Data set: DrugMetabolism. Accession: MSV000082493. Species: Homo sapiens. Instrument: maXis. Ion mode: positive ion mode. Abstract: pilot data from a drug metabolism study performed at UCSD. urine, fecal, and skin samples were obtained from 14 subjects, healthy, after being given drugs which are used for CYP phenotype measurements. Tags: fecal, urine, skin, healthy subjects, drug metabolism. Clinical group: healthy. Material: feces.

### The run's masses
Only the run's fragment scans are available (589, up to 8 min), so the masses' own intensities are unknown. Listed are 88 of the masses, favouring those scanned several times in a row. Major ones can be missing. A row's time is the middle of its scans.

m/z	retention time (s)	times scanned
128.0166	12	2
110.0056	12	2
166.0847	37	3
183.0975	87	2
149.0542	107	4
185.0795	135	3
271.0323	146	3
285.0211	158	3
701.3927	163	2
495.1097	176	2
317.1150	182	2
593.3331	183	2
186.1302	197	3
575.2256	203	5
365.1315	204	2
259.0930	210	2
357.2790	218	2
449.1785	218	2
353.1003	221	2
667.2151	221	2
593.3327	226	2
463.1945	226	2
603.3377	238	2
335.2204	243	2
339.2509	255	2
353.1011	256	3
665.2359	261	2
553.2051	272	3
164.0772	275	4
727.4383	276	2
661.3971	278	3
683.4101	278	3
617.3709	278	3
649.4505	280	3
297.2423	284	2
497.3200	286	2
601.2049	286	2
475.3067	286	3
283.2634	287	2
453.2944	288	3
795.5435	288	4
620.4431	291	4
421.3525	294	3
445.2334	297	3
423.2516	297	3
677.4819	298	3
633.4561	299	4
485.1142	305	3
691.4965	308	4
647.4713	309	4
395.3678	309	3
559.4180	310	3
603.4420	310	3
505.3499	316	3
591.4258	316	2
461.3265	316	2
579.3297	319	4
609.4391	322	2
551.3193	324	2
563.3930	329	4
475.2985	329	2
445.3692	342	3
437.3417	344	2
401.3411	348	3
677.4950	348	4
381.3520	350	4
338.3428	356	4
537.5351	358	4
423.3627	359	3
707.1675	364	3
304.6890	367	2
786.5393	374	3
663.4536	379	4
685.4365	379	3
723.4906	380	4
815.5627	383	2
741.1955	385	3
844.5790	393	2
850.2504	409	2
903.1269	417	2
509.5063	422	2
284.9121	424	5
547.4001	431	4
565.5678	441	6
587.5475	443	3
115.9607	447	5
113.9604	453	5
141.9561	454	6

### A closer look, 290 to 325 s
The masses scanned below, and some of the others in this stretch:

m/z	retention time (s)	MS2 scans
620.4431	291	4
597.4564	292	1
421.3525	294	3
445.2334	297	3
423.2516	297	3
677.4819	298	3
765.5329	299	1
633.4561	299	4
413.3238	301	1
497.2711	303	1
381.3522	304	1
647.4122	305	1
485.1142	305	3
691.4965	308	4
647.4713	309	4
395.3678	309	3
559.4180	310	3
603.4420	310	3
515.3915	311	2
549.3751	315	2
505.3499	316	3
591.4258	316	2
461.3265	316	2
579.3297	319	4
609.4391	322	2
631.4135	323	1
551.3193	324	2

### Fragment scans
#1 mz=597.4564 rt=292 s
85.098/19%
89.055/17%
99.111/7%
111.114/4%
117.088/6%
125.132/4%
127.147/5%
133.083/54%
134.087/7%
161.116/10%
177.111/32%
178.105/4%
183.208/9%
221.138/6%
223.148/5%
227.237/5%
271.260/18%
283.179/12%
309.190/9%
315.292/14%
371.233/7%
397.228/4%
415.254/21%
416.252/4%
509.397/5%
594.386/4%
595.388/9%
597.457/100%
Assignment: Likely formula C31H64O10 ([M+H]+, ion C31H65O10+).

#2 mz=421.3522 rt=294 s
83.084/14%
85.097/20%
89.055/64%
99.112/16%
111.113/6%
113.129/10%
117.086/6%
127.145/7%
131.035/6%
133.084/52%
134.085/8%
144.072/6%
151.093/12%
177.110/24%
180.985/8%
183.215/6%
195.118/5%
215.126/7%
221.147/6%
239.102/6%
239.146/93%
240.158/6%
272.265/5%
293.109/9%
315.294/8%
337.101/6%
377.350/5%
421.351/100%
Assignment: Likely formula C23H48O6 ([M+H]+, ion C23H49O6+). This scan alone may not settle the call. Estimated probability 0.88.
Ranked candidates for C23H48O6 [M+H]+: 0.32 2-[2-[2-[2-(2-tridecoxyethoxy)ethoxy]ethoxy]ethoxy]ethanol, CCCCCCCCCCCCCOCCOCCOCCOCCOCCO; 0.04 CCCCCCCC(CCCCC)OCCOCCOCCOCCOCCO; 0.04 CCCCCCCCC(CCCC)OCCOCCOCCOCCOCCO; 0.60 none of these
Annotated peaks: 421.351 C23H49O6+ (precursor); 239.146 C10H23O6+; 215.126 C11H19O4+; 131.035 C5H7O4+; 83.084 C6H11+

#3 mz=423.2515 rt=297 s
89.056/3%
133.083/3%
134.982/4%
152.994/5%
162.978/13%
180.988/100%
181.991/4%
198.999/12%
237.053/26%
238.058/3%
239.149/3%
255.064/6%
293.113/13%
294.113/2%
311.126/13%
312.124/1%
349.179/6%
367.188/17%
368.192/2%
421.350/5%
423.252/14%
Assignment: [M+H]+ of C20H39O7P, probably dibutyl 2-dibutoxyphosphorylbutanedioate, CCCCOC(=O)CC(C(=O)OCCCC)P(=O)(OCCCC)OCCCC. Estimated probability 0.76.
Ranked candidates for C20H39O7P [M+H]+: 0.76 dibutyl 2-dibutoxyphosphorylbutanedioate, CCCCOC(=O)CC(C(=O)OCCCC)P(=O)(OCCCC)OCCCC; 0.24 none of these
Annotated peaks: 423.252 C20H40O7P+ (precursor); 367.188 C16H32O7P+ (C4H8 lost); 349.179 C16H30O6P+ (C4H10O lost); 311.126 C12H24O7P+; 293.113 C12H22O6P+; 255.064 C8H16O7P+; 237.053 C8H14O6P+; 198.999 C4H8O7P+; 180.988 C4H6O6P+; 162.978 C4H4O5P+; 152.994 C3H6O5P+; 134.982 C3H4O4P+

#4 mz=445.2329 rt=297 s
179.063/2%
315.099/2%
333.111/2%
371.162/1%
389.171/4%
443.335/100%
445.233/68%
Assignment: Elutes with scan 3, and the two masses fit one molecule, C20H39O7P, as [M+H]+ there and [M+Na]+ here. So this ion is probably C20H39NaO7P+.

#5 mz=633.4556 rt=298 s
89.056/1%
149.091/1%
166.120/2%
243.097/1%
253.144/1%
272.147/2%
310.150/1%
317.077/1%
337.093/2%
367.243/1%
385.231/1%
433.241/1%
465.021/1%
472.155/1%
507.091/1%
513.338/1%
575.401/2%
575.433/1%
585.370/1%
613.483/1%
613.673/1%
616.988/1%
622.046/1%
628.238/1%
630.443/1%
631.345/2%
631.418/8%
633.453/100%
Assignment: Ion formula probably C32H66NaO10+. This ion alone may not settle the call.

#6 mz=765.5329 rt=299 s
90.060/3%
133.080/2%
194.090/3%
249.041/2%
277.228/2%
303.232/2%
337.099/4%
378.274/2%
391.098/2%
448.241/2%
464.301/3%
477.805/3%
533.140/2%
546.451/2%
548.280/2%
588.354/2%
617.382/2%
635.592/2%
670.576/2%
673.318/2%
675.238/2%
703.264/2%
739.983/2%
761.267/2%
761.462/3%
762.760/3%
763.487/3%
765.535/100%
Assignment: Ion formula probably C42H79NaO8P+. This ion alone may not settle the call.

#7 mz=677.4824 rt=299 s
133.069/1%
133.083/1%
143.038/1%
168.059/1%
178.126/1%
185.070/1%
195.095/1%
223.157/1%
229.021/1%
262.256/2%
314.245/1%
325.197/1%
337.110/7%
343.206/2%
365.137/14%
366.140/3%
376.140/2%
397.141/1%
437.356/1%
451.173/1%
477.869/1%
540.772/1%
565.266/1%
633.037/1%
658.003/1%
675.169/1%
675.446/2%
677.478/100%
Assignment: Ion formula C34H70NaO11+; adduct and structure open. This ion alone may not settle the call.

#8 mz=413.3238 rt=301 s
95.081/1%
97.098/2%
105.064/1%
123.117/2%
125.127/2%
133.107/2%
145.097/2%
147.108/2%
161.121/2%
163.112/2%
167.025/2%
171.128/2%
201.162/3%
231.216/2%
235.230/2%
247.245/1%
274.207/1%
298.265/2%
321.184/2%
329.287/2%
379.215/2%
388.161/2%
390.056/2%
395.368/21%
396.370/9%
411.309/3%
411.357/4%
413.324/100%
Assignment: Ion formula probably C22H46NaO5+. This ion alone may not settle the call.

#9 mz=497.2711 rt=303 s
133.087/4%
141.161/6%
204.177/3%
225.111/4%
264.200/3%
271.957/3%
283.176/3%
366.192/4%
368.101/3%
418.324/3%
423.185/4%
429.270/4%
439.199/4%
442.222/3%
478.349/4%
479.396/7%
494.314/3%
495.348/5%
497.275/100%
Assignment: Ion formula C24H42NaO9+; adduct and structure open. This ion alone may not settle the call.

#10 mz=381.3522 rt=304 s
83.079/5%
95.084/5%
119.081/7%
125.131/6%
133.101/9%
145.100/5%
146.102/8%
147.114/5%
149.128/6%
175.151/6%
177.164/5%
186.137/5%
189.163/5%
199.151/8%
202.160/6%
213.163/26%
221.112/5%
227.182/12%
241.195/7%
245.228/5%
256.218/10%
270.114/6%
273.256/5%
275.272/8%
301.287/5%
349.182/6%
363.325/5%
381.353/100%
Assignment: Ion formula probably C28H45+. This scan alone may not settle the call.

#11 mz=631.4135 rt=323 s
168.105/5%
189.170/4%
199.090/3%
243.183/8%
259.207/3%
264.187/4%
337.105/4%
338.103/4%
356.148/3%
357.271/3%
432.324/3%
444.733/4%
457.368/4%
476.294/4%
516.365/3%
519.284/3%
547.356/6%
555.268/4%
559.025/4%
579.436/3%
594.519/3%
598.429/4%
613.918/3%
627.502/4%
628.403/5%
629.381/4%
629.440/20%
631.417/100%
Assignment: Ion formula probably C35H60NaO8+. This ion alone may not settle the call.

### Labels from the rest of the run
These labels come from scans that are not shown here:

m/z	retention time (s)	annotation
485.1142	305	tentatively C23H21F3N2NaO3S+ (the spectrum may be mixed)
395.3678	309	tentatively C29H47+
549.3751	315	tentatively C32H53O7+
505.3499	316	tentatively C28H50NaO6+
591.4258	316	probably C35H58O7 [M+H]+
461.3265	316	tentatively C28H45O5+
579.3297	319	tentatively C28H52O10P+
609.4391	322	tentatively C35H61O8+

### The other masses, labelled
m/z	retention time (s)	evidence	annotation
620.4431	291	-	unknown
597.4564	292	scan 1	probably C31H64O10 [M+H]+
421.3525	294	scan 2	probably C23H48O6 [M+H]+
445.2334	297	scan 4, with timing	probably [M+Na]+ of the molecule that gives 423.2516 (likely dibutyl 2-dibutoxyphosphorylbutanedioate), usually a lab contaminant
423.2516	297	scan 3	likely dibutyl 2-dibutoxyphosphorylbutanedioate, C20H39O7P [M+H]+, usually a lab contaminant
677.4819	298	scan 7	probably C34H70NaO11+
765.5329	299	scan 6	tentatively C42H79NaO8P+
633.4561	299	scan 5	tentatively C32H66NaO10+
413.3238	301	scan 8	tentatively C22H46NaO5+
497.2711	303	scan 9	probably C24H42NaO9+
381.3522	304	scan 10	tentatively C28H45+
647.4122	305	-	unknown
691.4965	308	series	probably a PEG-type polymer or detergent, in a series with steps of C2H4O
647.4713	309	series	probably a PEG-type polymer or detergent, in a series with steps of C2H4O
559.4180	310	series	probably a PEG-type polymer or detergent, in a series with steps of C2H4O
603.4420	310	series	probably a PEG-type polymer or detergent, in a series with steps of C2H4O
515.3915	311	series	probably a PEG-type polymer or detergent, in a series with steps of C2H4O
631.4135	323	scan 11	tentatively C35H60NaO8+
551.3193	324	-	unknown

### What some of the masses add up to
- At 297 s, 2 masses probably come from one molecule, likely dibutyl 2-dibutoxyphosphorylbutanedioate (C20H39O7P), usually a lab contaminant: 423.2516 [M+H]+ and 445.2334 [M+Na]+.